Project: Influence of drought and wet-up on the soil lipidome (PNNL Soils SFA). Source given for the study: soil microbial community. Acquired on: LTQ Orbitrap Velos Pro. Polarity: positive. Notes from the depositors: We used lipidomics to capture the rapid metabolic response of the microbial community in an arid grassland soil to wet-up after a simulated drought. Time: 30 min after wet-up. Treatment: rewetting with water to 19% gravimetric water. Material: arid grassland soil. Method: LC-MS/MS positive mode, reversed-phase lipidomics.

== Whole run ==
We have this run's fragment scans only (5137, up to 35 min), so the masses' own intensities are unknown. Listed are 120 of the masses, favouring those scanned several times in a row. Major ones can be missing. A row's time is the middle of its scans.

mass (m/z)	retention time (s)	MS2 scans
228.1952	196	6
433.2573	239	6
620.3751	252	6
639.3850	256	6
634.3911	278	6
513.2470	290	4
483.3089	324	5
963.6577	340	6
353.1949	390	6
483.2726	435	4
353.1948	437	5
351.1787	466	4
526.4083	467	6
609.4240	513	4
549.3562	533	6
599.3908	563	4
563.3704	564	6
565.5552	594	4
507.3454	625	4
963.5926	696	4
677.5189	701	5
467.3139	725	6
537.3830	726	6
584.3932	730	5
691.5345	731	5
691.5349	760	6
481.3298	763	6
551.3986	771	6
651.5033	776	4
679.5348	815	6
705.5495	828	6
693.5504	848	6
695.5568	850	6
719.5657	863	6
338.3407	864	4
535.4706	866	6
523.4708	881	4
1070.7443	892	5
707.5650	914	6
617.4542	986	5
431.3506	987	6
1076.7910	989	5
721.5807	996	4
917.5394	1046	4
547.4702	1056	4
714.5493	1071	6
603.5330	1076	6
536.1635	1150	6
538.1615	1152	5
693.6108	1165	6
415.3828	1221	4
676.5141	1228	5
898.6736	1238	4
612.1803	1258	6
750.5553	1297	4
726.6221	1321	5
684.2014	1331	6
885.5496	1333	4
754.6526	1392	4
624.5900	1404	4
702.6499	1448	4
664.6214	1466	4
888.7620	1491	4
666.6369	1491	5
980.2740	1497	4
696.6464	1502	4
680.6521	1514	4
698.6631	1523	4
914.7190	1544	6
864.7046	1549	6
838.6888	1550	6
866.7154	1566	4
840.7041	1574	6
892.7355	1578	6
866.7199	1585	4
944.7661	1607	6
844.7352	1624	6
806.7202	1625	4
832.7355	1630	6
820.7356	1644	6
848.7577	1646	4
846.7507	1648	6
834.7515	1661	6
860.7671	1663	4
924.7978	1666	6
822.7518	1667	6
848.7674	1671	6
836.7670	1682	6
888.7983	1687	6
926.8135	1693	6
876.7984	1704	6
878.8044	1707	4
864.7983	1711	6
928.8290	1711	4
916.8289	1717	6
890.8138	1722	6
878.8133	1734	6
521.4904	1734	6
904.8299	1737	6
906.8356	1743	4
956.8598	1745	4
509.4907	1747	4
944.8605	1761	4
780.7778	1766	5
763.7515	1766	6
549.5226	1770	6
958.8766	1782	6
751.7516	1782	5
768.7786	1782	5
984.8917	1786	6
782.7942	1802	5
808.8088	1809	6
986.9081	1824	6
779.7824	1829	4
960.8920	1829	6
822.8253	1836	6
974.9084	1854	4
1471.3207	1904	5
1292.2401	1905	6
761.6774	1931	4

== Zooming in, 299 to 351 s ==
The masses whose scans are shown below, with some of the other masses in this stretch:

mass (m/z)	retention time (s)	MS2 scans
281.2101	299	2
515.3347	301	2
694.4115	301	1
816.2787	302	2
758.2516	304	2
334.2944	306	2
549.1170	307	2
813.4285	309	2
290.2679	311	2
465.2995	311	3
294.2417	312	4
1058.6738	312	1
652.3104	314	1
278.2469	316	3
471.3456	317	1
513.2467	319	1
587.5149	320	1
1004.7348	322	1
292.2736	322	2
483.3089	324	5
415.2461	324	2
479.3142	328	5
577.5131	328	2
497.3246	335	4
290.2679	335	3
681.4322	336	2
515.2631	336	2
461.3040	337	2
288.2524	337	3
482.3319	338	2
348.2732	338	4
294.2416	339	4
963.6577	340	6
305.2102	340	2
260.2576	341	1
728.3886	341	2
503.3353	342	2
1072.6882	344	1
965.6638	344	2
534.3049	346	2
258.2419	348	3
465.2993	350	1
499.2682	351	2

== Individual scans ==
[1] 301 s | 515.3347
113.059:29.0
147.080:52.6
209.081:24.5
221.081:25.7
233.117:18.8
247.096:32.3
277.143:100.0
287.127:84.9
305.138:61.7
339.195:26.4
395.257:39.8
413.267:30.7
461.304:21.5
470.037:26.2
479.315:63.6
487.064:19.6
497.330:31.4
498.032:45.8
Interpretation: Ion C31H47O6+, likely [M+H]+ of C31H46O6; structure open. (p = 0.85).
Peak formulas, by exact mass: 113.059: C6H9O2+ | 147.080: C10H11O+ | 209.081: C11H13O4+ | 221.081: C12H13O4+ | 233.117: C14H17O3+ | 247.096: C14H15O4+ | 277.143: C16H21O4+ | 287.127: C17H19O4+ | 305.138: C17H21O5+ | 339.195: C22H27O3+ | 395.257: C26H35O3+ | 413.267: C26H37O4+ | 461.304: C31H41O3+ (loss of 3 H2O) | 479.315: C31H43O4+ (loss of 2 H2O)

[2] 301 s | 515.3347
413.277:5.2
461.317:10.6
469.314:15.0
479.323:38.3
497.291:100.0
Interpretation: Ion formula C31H47O6+; adduct and structure open. This scan alone may not settle the call. Much of the strong signal is not assigned to this ion.

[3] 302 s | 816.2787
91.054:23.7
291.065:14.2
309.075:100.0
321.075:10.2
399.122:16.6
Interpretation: Tentative composition C50H42NO10+. (p = 0.67).
Peak formulas, by exact mass: 91.054: C7H7+ | 291.065: C18H11O4+ | 309.075: C18H13O5+ | 321.075: C19H13O5+ | 399.122: C25H19O5+
Ranked candidates for C50H38O10 [M+NH4]+: 0.45 O=C(Cc1ccccc1)Oc1c(OC(=O)Cc2ccccc2)c(-c2ccc(O)cc2)c(OC(=O)Cc2ccccc2)c(OC(=O)Cc2ccccc2)c1-c1ccc(O)cc1 | 0.55 other

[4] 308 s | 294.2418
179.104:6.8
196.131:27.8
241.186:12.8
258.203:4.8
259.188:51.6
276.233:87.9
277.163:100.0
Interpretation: Ion formula C18H32NO2+; adduct and structure open. This scan alone may not settle the call. Much of the strong signal is not assigned to this ion.

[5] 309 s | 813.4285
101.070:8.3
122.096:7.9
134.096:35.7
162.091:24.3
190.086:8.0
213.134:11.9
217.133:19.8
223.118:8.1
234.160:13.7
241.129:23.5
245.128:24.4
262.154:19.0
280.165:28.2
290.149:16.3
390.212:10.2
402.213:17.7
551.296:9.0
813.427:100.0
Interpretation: Tentative composition C43H57N8O8+. (p = 0.54).
Peak formulas, by exact mass: 101.070: C4H9N2O+ | 122.096: C8H12N+ | 134.096: C9H12N+ | 162.091: C10H12NO+ | 190.086: C11H12NO2+ | 213.134: C9H17N4O2+ | 217.133: C13H17N2O+ | 223.118: C10H15N4O2+ | 234.160: C13H20N3O+ | 241.129: C10H17N4O3+ | 245.128: C14H17N2O2+ | 262.154: C14H20N3O2+ | 280.165: C14H22N3O3+ | 290.149: C15H20N3O3+ | 813.427: C43H57N8O8+ precursor

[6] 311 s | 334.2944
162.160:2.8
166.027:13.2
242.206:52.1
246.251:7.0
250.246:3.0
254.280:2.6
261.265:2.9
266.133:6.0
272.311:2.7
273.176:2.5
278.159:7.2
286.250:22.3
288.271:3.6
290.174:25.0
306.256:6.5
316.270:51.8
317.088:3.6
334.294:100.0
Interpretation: Tentative composition C18H40NO4+. This scan alone may not settle the call.

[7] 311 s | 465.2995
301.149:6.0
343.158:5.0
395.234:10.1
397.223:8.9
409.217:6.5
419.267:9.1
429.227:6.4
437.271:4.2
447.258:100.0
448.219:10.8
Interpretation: Tentative composition C30H41O4+. This scan alone may not settle the call. Much of the strong signal is not assigned to this ion.

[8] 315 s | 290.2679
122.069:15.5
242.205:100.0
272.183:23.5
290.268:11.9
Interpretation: Tentative composition C16H36NO3+. This scan alone may not settle the call. Much of the strong signal is not assigned to this ion.

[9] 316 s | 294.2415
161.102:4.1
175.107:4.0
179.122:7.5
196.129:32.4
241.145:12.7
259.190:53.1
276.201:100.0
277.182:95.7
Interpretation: Ion formula C18H32NO2+; adduct and structure open. This scan alone may not settle the call. Much of the strong signal is not assigned to this ion.

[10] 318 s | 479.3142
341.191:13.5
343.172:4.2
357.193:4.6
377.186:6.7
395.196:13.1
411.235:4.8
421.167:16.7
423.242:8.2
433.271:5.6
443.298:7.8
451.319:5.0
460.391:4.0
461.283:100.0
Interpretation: Tentative composition C31H43O4+. This ion alone may not settle the call. Much of the strong signal is not assigned to this ion.

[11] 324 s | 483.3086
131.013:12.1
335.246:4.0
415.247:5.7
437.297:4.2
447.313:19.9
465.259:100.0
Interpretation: Ion formula C30H43O5+; adduct and structure open. This scan alone may not settle the call. Much of the strong signal is not assigned to this ion.

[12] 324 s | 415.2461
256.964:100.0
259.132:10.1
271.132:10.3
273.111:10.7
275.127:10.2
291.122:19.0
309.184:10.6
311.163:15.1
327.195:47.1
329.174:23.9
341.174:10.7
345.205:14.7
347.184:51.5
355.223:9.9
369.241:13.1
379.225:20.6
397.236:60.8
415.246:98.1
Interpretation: Ion C25H35O5+, likely [M+H]+ of C25H34O5; structure open. (p = 0.90).
Peak formulas, by exact mass: 259.132: C16H19O3+ | 271.132: C17H19O3+ | 273.111: C16H17O4+ | 275.127: C16H19O4+ | 291.122: C16H19O5+ | 309.184: C21H25O2+ | 311.163: C20H23O3+ | 327.195: C21H27O3+ (loss of C4H8O2) | 329.174: C20H25O4+ (loss of C5H10O) | 341.174: C21H25O4+ (loss of C4H10O) | 345.205: C21H29O4+ (loss of C4H6O) | 347.184: C20H27O5+ (loss of C5H8) | 369.241: C24H33O3+ (loss of CH2O2) | 379.225: C25H31O3+ (loss of 2 H2O) | 397.236: C25H33O4+ (loss of H2O) | 415.246: C25H35O5+ precursor

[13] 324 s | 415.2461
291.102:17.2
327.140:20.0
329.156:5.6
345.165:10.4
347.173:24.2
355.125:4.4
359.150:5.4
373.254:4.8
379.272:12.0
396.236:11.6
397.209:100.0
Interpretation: Tentative composition C25H35O5+. Much of the strong signal is not assigned to this ion.

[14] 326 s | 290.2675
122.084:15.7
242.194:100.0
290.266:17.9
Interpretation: Tentative composition C16H36NO3+. This scan alone may not settle the call. Much of the strong signal is not assigned to this ion.

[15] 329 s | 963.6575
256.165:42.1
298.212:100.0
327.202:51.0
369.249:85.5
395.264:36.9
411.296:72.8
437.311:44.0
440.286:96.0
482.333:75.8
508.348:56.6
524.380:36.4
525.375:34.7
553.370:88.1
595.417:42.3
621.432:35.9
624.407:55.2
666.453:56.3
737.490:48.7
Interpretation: Ion C48H87N10O10+, likely [2M+H]+ of C24H43N5O5; structure open. (p = 0.79). Likely class: Carboxylic acids and derivatives. This ion alone may not settle the call.
Peak formulas, by exact mass: 256.165: C12H22N3O3+ | 298.212: C15H28N3O3+

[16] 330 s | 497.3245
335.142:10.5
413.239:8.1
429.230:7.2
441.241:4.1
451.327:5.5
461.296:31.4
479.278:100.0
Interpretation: Tentative composition C31H45O5+. This scan alone may not settle the call. Much of the strong signal is not assigned to this ion.

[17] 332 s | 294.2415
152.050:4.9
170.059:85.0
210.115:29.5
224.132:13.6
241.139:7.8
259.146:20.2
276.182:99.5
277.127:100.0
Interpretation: Tentative composition C18H32NO2+. This scan alone may not settle the call. Much of the strong signal is not assigned to this ion.

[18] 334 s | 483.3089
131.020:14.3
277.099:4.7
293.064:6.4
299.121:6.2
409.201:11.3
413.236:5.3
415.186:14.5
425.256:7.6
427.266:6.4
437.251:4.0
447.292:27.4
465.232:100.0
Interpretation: Ion formula C30H43O5+; adduct and structure open. This scan alone may not settle the call. Much of the strong signal is not assigned to this ion.

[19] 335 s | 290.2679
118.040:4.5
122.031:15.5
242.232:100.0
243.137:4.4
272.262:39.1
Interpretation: Tentative composition C16H36NO3+. This scan alone may not settle the call. Much of the strong signal is not assigned to this ion.

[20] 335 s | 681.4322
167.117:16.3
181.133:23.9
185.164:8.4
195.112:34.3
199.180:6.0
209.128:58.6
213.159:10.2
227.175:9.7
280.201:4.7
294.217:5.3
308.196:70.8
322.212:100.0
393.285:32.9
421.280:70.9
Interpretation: Tentative composition C37H57N6O6+. (p = 0.61).
Peak formulas, by exact mass: 167.117: C9H15N2O+ | 181.133: C10H17N2O+ | 185.164: C10H21N2O+ | 195.112: C10H15N2O2+ | 199.180: C11H23N2O+ | 209.128: C11H17N2O2+ | 213.159: C11H21N2O2+ | 227.175: C12H23N2O2+ | 280.201: C15H26N3O2+ | 294.217: C16H28N3O2+ | 308.196: C16H26N3O3+ | 322.212: C17H28N3O3+ | 393.285: C21H37N4O3+ | 421.280: C22H37N4O4+

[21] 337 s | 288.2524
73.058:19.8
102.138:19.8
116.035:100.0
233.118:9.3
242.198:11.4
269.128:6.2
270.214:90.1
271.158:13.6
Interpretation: Tentative composition C16H34NO3+. Much of the strong signal is not assigned to this ion.

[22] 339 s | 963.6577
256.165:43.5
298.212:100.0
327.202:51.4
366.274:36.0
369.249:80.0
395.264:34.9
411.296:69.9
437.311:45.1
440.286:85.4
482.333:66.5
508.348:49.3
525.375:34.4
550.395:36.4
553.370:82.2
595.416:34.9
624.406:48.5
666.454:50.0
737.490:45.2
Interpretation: Ion C48H87N10O10+, likely [2M+H]+ of C24H43N5O5; structure open. (p = 0.85). Likely class: Carboxylic acids and derivatives. This ion alone may not settle the call.
Peak formulas, by exact mass: 256.165: C12H22N3O3+ | 298.212: C15H28N3O3+ | 366.274: C20H36N3O3+

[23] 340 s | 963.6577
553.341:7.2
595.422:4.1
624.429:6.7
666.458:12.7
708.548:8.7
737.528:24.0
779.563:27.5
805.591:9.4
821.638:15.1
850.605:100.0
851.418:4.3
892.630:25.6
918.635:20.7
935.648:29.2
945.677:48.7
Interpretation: Ion C48H87N10O10+, likely [2M+H]+ of C24H43N5O5; structure open. This ion alone may not settle the call. (p = 0.79).
Peak formulas, by exact mass: 850.605: C47H78N8O6+• | 918.635: C47H84N9O9+ (loss of CH3NO)

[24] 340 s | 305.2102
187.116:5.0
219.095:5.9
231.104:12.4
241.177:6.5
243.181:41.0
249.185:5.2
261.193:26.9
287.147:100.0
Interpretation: Ion formula C19H29O3+; adduct and structure open. This scan alone may not settle the call. Much of the strong signal is not assigned to this ion.

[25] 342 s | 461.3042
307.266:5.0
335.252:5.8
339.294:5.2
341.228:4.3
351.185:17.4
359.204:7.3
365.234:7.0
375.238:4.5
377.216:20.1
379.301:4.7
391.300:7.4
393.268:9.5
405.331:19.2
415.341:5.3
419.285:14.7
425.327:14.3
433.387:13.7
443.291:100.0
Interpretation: Tentative composition C31H41O3+. May be an in-source fragment. (p = 0.87).
Peak formulas, by exact mass: 391.300: C28H39O+ (loss of C3H2O2) | 443.291: C31H39O2+ (loss of H2O)

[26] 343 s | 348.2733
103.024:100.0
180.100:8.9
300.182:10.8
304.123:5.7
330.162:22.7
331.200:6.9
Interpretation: Tentative composition C18H38NO5+. This scan alone may not settle the call. Much of the strong signal is not assigned to this ion.

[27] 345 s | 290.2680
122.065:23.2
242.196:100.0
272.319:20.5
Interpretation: Tentative composition C16H36NO3+. This scan alone may not settle the call. Much of the strong signal is not assigned to this ion.

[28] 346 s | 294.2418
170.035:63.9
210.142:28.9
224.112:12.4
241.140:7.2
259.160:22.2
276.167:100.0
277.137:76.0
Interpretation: Tentative composition C18H32NO2+. This scan alone may not settle the call. Much of the strong signal is not assigned to this ion.

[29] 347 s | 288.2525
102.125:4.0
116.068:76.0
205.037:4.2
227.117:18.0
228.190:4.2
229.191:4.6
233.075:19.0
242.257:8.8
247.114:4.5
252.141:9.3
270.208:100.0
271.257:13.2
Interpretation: Tentative composition C16H34NO3+. Much of the strong signal is not assigned to this ion.

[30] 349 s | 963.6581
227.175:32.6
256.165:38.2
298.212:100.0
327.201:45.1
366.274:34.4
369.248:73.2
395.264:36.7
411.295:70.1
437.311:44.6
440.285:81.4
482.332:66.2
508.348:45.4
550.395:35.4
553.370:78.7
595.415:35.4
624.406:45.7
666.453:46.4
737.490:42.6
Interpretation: Ion C48H87N10O10+, likely [2M+H]+ of C24H43N5O5; structure open. This ion alone may not settle the call. (p = 0.77).
Peak formulas, by exact mass: 227.175: C12H23N2O2+ | 256.165: C12H22N3O3+ | 298.212: C15H28N3O3+ | 366.274: C20H36N3O3+

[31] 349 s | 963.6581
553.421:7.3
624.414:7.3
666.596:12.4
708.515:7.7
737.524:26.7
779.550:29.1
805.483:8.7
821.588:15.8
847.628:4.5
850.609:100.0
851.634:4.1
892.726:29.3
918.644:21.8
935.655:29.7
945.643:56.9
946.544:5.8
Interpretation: Ion C48H87N10O10+, likely [2M+H]+ of C24H43N5O5; structure open. This ion alone may not settle the call. (p = 0.78).
Peak formulas, by exact mass: 805.483: C39H65N8O10+ | 945.643: C48H85N10O9+ (loss of H2O)

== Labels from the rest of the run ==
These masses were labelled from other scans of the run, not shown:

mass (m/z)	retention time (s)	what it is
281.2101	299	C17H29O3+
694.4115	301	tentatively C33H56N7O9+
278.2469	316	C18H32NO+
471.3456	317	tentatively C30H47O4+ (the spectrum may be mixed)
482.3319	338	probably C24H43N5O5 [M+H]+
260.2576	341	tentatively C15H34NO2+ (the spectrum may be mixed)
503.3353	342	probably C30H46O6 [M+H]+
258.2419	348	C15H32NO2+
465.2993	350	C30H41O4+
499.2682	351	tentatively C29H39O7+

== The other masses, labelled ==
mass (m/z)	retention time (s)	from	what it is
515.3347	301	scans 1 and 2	probably C31H46O6 [M+H]+
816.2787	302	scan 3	tentatively C50H42NO10+
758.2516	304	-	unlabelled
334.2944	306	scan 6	tentatively C18H40NO4+
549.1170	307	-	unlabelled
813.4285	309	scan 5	tentatively C43H57N8O8+
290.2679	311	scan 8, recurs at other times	tentatively C16H36NO3+ (the spectrum may be mixed) (perhaps background, or a peak's tail)
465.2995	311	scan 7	tentatively C30H41O4+ (the spectrum may be mixed)
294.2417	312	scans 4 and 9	probably C18H32NO2+ (the spectrum may be mixed)
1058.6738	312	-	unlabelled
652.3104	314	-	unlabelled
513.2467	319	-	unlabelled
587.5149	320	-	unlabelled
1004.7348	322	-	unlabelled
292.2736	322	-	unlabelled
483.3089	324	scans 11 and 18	probably C30H43O5+ (the spectrum may be mixed)
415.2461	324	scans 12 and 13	probably C25H34O5 [M+H]+
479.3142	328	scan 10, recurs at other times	tentatively C31H43O4+ (the spectrum may be mixed) (perhaps background, or a peak's tail)
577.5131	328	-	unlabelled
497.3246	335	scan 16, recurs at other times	tentatively C31H45O5+ (the spectrum may be mixed) (perhaps background, or a peak's tail)
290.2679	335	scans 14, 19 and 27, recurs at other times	tentatively C16H36NO3+ (the spectrum may be mixed) (perhaps background, or a peak's tail)
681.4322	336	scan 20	tentatively C37H57N6O6+
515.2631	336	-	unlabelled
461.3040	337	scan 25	tentatively C31H41O3+
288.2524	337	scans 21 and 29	tentatively C16H34NO3+ (the spectrum may be mixed)
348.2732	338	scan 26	tentatively C18H38NO5+ (the spectrum may be mixed)
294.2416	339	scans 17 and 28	tentatively C18H32NO2+ (the spectrum may be mixed)
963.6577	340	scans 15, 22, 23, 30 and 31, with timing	probably [2M+H]+ of the molecule that gives 482.3319 (C24H43N5O5)
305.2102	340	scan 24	probably C19H29O3+ (the spectrum may be mixed)
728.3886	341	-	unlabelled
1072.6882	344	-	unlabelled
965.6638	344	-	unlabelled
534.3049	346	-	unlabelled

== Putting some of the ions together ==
- At 338 s, 2 masses probably come from one molecule, C24H43N5O5: 482.3319 [M+H]+ and 963.6577 [2M+H]+.